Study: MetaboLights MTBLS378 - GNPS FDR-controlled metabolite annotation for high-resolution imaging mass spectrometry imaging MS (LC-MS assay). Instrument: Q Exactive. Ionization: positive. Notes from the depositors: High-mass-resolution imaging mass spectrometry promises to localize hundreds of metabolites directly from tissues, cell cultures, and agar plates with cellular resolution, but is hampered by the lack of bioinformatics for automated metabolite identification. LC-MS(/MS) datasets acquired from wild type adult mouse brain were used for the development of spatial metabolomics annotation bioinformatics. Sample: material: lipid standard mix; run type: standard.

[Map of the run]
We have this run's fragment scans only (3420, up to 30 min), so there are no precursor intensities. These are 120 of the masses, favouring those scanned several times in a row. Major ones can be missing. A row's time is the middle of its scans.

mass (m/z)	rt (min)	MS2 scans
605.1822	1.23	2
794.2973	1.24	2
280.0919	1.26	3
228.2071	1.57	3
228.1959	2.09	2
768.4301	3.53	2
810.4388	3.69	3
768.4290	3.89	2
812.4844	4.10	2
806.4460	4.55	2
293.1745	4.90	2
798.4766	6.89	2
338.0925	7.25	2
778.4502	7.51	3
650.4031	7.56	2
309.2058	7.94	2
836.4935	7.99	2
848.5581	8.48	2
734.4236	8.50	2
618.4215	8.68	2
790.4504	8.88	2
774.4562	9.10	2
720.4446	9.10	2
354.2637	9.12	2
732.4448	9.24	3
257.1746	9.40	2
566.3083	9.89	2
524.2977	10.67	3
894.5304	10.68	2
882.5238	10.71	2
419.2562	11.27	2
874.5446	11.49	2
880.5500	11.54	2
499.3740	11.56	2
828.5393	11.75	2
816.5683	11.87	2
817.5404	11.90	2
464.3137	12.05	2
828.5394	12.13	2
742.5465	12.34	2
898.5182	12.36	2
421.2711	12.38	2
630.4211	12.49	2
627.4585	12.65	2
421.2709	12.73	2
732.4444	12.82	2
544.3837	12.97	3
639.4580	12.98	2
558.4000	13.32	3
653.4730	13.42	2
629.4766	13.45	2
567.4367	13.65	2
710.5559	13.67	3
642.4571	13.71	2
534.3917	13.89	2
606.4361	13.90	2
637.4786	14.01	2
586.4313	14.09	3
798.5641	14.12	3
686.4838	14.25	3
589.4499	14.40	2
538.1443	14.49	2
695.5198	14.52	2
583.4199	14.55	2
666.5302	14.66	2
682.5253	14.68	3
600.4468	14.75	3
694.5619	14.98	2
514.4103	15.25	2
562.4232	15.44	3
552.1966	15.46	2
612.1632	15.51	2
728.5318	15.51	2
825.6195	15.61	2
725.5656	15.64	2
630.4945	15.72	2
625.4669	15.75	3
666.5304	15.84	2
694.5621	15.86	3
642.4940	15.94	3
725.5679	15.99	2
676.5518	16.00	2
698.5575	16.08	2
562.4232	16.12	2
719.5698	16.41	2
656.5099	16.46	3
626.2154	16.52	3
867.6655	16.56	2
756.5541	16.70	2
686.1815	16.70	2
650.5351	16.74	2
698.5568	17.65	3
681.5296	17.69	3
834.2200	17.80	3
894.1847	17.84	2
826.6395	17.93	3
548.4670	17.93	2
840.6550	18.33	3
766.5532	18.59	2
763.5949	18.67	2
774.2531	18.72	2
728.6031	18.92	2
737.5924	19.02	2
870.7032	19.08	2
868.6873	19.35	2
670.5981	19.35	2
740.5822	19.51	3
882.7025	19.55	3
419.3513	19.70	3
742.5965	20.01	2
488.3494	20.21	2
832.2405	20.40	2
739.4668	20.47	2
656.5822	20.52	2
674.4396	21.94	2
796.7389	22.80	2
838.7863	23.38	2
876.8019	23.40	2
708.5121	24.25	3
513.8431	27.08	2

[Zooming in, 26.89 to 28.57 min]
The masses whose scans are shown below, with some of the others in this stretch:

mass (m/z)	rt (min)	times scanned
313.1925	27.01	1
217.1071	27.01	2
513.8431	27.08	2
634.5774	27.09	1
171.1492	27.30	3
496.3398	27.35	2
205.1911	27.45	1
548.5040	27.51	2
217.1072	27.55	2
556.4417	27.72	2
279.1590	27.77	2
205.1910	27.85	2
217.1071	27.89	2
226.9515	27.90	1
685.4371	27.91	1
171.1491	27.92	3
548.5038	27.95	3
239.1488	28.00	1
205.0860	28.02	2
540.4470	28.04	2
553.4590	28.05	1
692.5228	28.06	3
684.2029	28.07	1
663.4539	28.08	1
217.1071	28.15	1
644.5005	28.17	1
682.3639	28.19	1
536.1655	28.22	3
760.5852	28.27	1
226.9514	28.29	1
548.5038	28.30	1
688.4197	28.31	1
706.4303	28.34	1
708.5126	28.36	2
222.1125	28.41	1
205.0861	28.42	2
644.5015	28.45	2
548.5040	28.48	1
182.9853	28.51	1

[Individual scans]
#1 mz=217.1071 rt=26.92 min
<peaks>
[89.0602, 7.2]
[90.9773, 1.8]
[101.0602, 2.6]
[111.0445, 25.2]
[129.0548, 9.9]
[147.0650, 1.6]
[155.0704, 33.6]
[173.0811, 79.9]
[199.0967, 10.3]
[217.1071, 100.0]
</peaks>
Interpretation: Best ion formula, uncertain: C10H17O5+. This scan alone may not settle the call. Confidence 0.70.
Annotated peaks:
217.1071 precursor
199.0967 C10H15O4+ loss of H2O
173.0811 C8H13O4+ loss of C2H4O
155.0704 C8H11O3+ loss of C2H6O2
129.0548 C6H9O3+ loss of C4H8O2
111.0445 C6H7O2+ loss of C4H10O3
89.0602 C4H9O2+ loss of C6H8O3
Chance of each structure for C10H16O5 [M+H]+:
Lactone G (AA-DEG), O=C1CCCCC(=O)OCCOCCO1 0.39
none of these 0.61

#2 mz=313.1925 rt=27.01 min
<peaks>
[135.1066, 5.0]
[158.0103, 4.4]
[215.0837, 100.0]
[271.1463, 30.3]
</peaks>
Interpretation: Best ion formula, uncertain: C19H25N2O2+. Much of the strong signal is not assigned to this ion.

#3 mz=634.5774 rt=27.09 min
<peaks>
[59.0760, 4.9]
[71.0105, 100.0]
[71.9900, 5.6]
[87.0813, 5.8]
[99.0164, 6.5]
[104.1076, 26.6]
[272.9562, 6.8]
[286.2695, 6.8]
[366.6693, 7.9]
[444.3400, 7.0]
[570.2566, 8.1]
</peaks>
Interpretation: Small ions: 104.1076 C5H14NO+, 87.0813 C5H11O+. No confident formula. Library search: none.

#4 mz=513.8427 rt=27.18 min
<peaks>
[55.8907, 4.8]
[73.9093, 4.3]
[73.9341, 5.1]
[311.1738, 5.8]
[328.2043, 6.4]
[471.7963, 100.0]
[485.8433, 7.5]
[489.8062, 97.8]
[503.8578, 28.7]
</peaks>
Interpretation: Reads as inorganic or metal-containing ion. Confidence 0.80.

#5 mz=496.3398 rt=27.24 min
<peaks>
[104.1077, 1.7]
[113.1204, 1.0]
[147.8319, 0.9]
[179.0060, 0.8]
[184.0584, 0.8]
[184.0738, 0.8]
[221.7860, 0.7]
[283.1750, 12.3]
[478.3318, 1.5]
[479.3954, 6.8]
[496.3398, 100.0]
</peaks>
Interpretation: Best ion formula, uncertain: C24H51NO7P+. This scan alone may not settle the call.

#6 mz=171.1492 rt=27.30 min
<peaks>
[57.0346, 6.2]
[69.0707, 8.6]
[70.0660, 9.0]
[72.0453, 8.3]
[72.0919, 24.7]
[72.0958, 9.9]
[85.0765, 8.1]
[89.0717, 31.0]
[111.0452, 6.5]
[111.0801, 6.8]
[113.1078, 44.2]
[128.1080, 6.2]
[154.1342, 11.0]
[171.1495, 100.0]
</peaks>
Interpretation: Likely formula C9H18N2O ([M+H]+, ion C9H19N2O+). This scan alone may not settle the call. Confidence 0.72.
Annotated peaks:
171.1495 precursor
128.1080 C7H14NO+ loss of C2H5N
113.1078 C6H13N2+ loss of C3H6O
111.0801 C7H11O+ loss of C2H8N2
89.0717 C3H9N2O+ loss of C6H10
85.0765 C4H9N2+ loss of C5H10O
72.0453 C3H6NO+ loss of C6H13N
70.0660 C4H8N+ loss of C5H11NO
69.0707 C5H9+ loss of C4H10N2O

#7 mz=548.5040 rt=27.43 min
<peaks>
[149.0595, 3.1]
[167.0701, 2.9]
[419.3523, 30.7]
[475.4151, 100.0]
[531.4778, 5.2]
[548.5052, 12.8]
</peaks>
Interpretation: Likely Irganox 1076, CCCCCCCCCCCCCCCCCCOC(=O)CCc1cc(C(C)(C)C)c(O)c(C(C)(C)C)c1 or a close isomer (C35H62O3, [M+NH4]+). Confidence 0.76. Likely class: Fatty Acyls.
Annotated peaks:
548.5052 precursor
531.4778 C35H63O3+ loss of NH3
475.4151 C31H55O3+ loss of C4H11N
419.3523 C27H47O3+ loss of C8H19N

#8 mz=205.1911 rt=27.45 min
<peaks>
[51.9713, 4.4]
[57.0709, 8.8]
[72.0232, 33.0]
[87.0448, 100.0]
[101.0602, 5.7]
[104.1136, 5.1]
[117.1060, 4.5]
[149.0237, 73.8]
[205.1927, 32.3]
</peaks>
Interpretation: No confident formula. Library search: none.

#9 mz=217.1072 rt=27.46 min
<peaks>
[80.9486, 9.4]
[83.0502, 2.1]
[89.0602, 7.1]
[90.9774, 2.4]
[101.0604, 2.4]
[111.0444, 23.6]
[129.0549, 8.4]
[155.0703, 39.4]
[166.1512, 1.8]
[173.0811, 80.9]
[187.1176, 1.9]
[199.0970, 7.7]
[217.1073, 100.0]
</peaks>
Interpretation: Likely formula C10H16O5 ([M+H]+, ion C10H17O5+). Confidence 0.78.
Annotated peaks:
217.1073 precursor
199.0970 C10H15O4+ loss of H2O
173.0811 C8H13O4+ loss of C2H4O
155.0703 C8H11O3+ loss of C2H6O2
129.0549 C6H9O3+ loss of C4H8O2
111.0444 C6H7O2+ loss of C4H10O3
89.0602 C4H9O2+ loss of C6H8O3
Chance of each structure:
Lactone G (AA-DEG), O=C1CCCCC(=O)OCCOCCO1 as [M+H]+ 0.29
bis(2-hydroxyethyl) hexanedioate, O=C(CCCCC(=O)OCCO)OCCO as [M+H-H2O]+ 0.05
none of these 0.66

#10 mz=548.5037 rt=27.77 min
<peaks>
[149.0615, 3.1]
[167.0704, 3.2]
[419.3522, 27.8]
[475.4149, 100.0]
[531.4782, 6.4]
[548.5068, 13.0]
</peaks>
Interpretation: Likely Irganox 1076, CCCCCCCCCCCCCCCCCCOC(=O)CCc1cc(C(C)(C)C)c(O)c(C(C)(C)C)c1 or a close isomer (C35H62O3, [M+NH4]+). Confidence 0.75. Likely class: Fatty Acyls.
Annotated peaks:
548.5068 precursor
531.4782 C35H63O3+ loss of NH3
475.4149 C31H55O3+ loss of C4H11N
419.3522 C27H47O3+ loss of C8H19N

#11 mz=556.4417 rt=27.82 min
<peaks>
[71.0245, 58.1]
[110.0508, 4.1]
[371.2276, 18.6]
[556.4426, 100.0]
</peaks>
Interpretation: Best ion formula, uncertain: C28H62NO9+. This scan alone may not settle the call.

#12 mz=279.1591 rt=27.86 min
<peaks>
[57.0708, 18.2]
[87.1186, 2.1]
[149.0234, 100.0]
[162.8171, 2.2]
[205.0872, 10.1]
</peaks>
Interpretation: Likely formula C16H22O4 ([M+H]+, ion C16H23O4+). Confidence 1.00. Likely class: Benzene and substituted derivatives.
Annotated peaks:
149.0234 C8H5O3+ loss of C8H18O
57.0708 C4H9+

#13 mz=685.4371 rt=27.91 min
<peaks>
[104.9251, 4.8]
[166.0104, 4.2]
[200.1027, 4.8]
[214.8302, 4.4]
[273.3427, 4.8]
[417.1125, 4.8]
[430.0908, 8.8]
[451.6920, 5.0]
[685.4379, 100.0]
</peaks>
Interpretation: Best ion formula, uncertain: C42H63NaO4P+. This ion alone may not settle the call.

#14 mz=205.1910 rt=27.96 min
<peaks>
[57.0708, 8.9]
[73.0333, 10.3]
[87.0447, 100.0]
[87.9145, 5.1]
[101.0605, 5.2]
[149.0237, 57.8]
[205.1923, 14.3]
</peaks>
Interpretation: No confident formula. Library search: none.

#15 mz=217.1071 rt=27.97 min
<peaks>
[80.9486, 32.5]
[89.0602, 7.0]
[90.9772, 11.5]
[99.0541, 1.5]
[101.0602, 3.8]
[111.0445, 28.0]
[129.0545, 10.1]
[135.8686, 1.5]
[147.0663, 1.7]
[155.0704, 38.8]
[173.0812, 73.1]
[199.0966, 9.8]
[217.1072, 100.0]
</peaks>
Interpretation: Likely formula C10H16O5 ([M+H]+, ion C10H17O5+). Confidence 0.78.
Annotated peaks:
217.1072 precursor
199.0966 C10H15O4+ loss of H2O
173.0812 C8H13O4+ loss of C2H4O
155.0704 C8H11O3+ loss of C2H6O2
129.0545 C6H9O3+ loss of C4H8O2
111.0445 C6H7O2+ loss of C4H10O3
101.0602 C5H9O2+ loss of C5H8O3
89.0602 C4H9O2+ loss of C6H8O3
Chance of each structure:
Lactone G (AA-DEG), O=C1CCCCC(=O)OCCOCCO1 as [M+H]+ 0.29
bis(2-hydroxyethyl) hexanedioate, O=C(CCCCC(=O)OCCO)OCCO as [M+H-H2O]+ 0.05
none of these 0.66

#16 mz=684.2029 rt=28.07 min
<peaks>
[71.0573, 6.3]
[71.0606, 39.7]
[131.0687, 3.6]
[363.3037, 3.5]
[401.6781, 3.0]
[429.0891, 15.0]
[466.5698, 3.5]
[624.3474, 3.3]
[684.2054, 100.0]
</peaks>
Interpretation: Reads as siloxane background ion. This scan alone may not settle the call. Confidence 0.90.

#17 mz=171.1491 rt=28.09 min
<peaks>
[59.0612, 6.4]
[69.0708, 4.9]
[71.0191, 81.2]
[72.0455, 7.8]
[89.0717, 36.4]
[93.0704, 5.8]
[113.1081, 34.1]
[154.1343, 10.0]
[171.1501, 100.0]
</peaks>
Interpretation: Composition C9H19N2O+; not identified further. This scan alone may not settle the call.

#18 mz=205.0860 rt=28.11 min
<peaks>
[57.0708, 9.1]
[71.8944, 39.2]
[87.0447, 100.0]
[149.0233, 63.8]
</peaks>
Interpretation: [M+H-H2O]+ of C12H14O4; best candidate, uncertain: Monobutyl phthalate, CCCCOC(=O)c1ccccc1C(=O)O. This scan alone may not settle the call. Confidence 0.69.
Annotated peaks:
149.0233 C8H5O3+ loss of C4H8
87.0447 C4H7O2+ loss of C8H6O
57.0708 C4H9+ loss of C8H4O3
Chance of each structure for C12H14O4 [M+H-H2O]+:
Monobutyl phthalate, CCCCOC(=O)c1ccccc1C(=O)O 0.69
none of these 0.31

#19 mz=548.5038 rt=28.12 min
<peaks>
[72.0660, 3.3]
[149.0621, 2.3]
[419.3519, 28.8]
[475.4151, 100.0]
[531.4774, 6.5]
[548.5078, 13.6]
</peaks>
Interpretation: Likely Irganox 1076, CCCCCCCCCCCCCCCCCCOC(=O)CCc1cc(C(C)(C)C)c(O)c(C(C)(C)C)c1 or a close isomer (C35H62O3, [M+NH4]+). Confidence 0.75. Likely class: Fatty Acyls.
Annotated peaks:
548.5078 precursor
531.4774 C35H63O3+ loss of NH3
475.4151 C31H55O3+ loss of C4H11N
419.3519 C27H47O3+ loss of C8H19N

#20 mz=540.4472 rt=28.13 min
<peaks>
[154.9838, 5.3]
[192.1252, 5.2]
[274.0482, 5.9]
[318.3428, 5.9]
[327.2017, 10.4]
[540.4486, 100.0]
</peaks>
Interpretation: Best ion formula, uncertain: C28H62NO8+. This scan alone may not settle the call.

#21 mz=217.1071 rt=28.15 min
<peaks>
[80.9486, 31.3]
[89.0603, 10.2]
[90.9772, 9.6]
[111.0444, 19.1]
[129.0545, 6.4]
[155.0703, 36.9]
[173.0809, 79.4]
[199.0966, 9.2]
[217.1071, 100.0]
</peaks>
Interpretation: Likely formula C10H16O5 ([M+H]+, ion C10H17O5+). Confidence 0.77.
Annotated peaks:
217.1071 precursor
199.0966 C10H15O4+ loss of H2O
173.0809 C8H13O4+ loss of C2H4O
155.0703 C8H11O3+ loss of C2H6O2
129.0545 C6H9O3+ loss of C4H8O2
111.0444 C6H7O2+ loss of C4H10O3
89.0603 C4H9O2+ loss of C6H8O3
Chance of each structure:
Lactone G (AA-DEG), O=C1CCCCC(=O)OCCOCCO1 as [M+H]+ 0.29
bis(2-hydroxyethyl) hexanedioate, O=C(CCCCC(=O)OCCO)OCCO as [M+H-H2O]+ 0.05
none of these 0.66

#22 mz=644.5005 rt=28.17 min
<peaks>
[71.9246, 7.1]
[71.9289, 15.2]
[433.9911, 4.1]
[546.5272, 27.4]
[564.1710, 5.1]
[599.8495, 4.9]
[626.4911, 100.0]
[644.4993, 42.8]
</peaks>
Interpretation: Tentative formulas, best first: C38H66N3O5+ 0.31. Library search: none.

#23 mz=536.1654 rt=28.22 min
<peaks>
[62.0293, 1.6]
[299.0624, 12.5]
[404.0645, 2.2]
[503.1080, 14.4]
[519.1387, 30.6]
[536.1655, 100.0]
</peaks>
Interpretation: Reads as siloxane background ion. This scan alone may not settle the call. Confidence 0.76.

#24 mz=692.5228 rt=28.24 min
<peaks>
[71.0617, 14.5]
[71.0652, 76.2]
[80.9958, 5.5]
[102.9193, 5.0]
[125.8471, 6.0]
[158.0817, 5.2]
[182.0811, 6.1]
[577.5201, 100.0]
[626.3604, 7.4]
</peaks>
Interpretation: Best ion formula, uncertain: C37H75NO8P+. This scan alone may not settle the call. Confidence 0.68.
Annotated peaks:
182.0811 C9H12NO3+
158.0817 C7H12NO3+

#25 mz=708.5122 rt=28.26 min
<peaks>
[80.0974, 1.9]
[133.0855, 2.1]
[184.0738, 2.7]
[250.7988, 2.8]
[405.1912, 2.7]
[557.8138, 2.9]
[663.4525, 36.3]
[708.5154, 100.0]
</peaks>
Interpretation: Neutral losses: C2H7N to 663.4525. Tentative formulas, best first: C37H76NO7P2+ 0.20. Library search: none.

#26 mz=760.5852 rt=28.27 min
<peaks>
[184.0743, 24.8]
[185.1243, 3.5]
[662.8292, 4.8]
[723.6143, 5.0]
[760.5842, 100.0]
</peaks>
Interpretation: Likely formula C42H82NO8P ([M+H]+, ion C42H83NO8P+). This scan alone may not settle the call. Confidence 0.71.

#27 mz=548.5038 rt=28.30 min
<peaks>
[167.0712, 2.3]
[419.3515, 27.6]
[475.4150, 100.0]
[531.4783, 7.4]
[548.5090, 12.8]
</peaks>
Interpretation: Likely Irganox 1076, CCCCCCCCCCCCCCCCCCOC(=O)CCc1cc(C(C)(C)C)c(O)c(C(C)(C)C)c1 or a close isomer (C35H62O3, [M+NH4]+). Confidence 0.75. Likely class: Fatty Acyls.
Annotated peaks:
548.5090 precursor
531.4783 C35H63O3+ loss of NH3
475.4150 C31H55O3+ loss of C4H11N
419.3515 C27H47O3+ loss of C8H19N

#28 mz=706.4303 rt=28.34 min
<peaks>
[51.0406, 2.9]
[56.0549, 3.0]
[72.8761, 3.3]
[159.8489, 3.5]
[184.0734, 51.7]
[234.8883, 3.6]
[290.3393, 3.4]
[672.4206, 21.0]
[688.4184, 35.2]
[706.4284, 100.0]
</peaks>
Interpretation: Formula C46H56FNO4 ([M+H]+), rings plus double bonds: 19. No structure assigned.
Annotated peaks:
706.4284 precursor
688.4184 C46H55FNO3+ loss of H2O

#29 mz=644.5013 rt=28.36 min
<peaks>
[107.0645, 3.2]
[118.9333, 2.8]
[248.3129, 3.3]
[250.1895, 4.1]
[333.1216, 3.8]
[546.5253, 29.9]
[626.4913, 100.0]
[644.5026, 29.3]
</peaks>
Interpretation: Tentatively the lipid CerP 36:2;O2 (C36H70NO6P, [M+H]+). This scan alone may not settle the call. Confidence 0.67.
Annotated peaks:
644.5026 precursor
626.4913 C36H69NO5P+ loss of H2O
546.5253 C36H68NO2+ loss of H3PO4

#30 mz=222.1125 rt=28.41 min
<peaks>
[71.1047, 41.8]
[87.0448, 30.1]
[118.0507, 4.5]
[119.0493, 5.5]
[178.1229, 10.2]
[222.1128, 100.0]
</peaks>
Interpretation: Likely formula C12H15NO3 ([M+H]+, ion C12H16NO3+). This scan alone may not settle the call. Confidence 0.77.
Annotated peaks:
222.1128 precursor
178.1229 C11H16NO+ loss of CO2
119.0493 C8H7O+ loss of C4H9NO2
118.0507 C4H8NO3+ loss of C8H8
87.0448 C4H7O2+ loss of C8H9NO

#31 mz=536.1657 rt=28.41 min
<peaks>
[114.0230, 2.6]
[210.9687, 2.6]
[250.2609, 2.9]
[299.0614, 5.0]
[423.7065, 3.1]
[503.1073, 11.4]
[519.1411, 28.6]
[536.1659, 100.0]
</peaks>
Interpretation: Reads as siloxane background ion. This scan alone may not settle the call. Confidence 0.90.

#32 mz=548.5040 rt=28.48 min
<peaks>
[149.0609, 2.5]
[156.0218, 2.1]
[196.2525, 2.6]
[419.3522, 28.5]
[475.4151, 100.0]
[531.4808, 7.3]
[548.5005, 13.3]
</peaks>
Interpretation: Likely Irganox 1076, CCCCCCCCCCCCCCCCCCOC(=O)CCc1cc(C(C)(C)C)c(O)c(C(C)(C)C)c1 or a close isomer (C35H62O3, [M+NH4]+). Confidence 0.74. Likely class: Fatty Acyls.
Annotated peaks:
548.5005 precursor
475.4151 C31H55O3+ loss of C4H11N
419.3522 C27H47O3+ loss of C8H19N

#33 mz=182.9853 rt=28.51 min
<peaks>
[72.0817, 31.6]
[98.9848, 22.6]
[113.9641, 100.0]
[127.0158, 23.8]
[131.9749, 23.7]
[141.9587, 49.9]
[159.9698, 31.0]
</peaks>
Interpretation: Probably not a sample metabolite as such: iron adduct ion, FeC5H7N2O2+. Confidence 0.82.

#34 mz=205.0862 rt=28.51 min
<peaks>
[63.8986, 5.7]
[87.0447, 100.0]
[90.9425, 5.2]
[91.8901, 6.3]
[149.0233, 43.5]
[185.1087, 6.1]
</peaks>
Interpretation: [M+H-H2O]+ of C12H14O4, probably Monobutyl phthalate, CCCCOC(=O)c1ccccc1C(=O)O. This scan alone may not settle the call. Confidence 0.72.
Annotated peaks:
149.0233 C8H5O3+ (*C(=O)c1ccccc1C(=O)O)
87.0447 C4H7O2+ loss of C8H6O
Chance of each structure for C12H14O4 [M+H-H2O]+:
Monobutyl phthalate, CCCCOC(=O)c1ccccc1C(=O)O 0.72
none of these 0.28

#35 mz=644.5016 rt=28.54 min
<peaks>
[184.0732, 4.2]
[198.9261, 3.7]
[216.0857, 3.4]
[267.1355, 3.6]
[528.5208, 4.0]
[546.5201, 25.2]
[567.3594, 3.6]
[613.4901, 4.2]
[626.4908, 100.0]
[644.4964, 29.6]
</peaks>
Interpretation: Probably CerP 36:2;O2, C36H70NO6P, as [M+H]+. This scan alone may not settle the call. Confidence 0.74.
Annotated peaks:
644.4964 precursor
626.4908 C36H69NO5P+ loss of H2O

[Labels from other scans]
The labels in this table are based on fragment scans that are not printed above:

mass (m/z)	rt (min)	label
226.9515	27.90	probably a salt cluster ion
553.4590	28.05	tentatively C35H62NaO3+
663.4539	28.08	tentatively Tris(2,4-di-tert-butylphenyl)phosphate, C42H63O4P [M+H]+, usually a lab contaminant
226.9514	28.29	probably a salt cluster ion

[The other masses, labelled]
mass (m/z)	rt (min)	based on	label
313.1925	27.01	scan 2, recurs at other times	tentatively C19H25N2O2+ (the spectrum may be mixed) (perhaps background, or a peak's tail)
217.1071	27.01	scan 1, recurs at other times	tentatively C10H17O5+ (perhaps background, or a peak's tail)
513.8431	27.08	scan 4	probably an inorganic or metal-containing ion
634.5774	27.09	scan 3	no label
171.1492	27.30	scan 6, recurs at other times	probably C9H18N2O [M+H]+ (perhaps background, or a peak's tail)
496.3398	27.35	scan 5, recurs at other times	tentatively C24H51NO7P+ (perhaps background, or a peak's tail)
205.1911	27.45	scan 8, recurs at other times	no label (perhaps background, or a peak's tail)
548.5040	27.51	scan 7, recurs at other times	likely Irganox 1076 or an isomer, C35H62O3 [M+NH4]+, usually a lab contaminant (perhaps background, or a peak's tail)
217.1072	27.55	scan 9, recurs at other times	probably C10H16O5 [M+H]+ (perhaps background, or a peak's tail)
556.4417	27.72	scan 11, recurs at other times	tentatively C28H62NO9+ (perhaps background, or a peak's tail)
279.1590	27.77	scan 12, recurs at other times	probably C16H22O4 [M+H]+ (perhaps background, or a peak's tail)
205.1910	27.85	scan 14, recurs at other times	no label (perhaps background, or a peak's tail)
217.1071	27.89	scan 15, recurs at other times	probably C10H16O5 [M+H]+ (perhaps background, or a peak's tail)
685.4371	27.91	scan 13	tentatively C42H63NaO4P+
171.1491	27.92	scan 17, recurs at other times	probably C9H19N2O+ (perhaps background, or a peak's tail)
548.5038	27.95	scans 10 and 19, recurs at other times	likely Irganox 1076 or an isomer, C35H62O3 [M+NH4]+, usually a lab contaminant (perhaps background, or a peak's tail)
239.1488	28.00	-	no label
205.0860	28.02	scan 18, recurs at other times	tentatively Monobutyl phthalate, C12H14O4 [M+H-H2O]+, usually a lab contaminant (perhaps background, or a peak's tail)
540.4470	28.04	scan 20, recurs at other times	tentatively C28H62NO8+ (perhaps background, or a peak's tail)
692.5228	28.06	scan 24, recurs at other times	tentatively C37H75NO8P+ (perhaps background, or a peak's tail)
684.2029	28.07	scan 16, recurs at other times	probably a siloxane background ion (perhaps background, or a peak's tail)
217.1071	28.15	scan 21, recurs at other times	probably C10H16O5 [M+H]+ (perhaps background, or a peak's tail)
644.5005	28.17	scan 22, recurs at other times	no label (perhaps background, or a peak's tail)
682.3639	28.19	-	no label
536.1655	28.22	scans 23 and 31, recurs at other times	probably a siloxane background ion (perhaps background, or a peak's tail)
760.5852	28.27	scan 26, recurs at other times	probably C42H82NO8P [M+H]+ (perhaps background, or a peak's tail)
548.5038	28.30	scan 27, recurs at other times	likely Irganox 1076 or an isomer, C35H62O3 [M+NH4]+, usually a lab contaminant (perhaps background, or a peak's tail)
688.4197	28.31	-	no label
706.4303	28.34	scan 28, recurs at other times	probably C46H56FNO4 [M+H]+ (perhaps background, or a peak's tail)
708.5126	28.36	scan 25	no label
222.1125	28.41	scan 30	probably C12H15NO3 [M+H]+
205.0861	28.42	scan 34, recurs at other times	likely Monobutyl phthalate, C12H14O4 [M+H-H2O]+, usually a lab contaminant (perhaps background, or a peak's tail)
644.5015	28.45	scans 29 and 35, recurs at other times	likely CerP 36:2;O2, C36H70NO6P [M+H]+ (perhaps background, or a peak's tail)
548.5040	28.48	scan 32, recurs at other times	likely Irganox 1076 or an isomer, C35H62O3 [M+NH4]+, usually a lab contaminant (perhaps background, or a peak's tail)
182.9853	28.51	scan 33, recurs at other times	probably an iron adduct ion (perhaps background, or a peak's tail)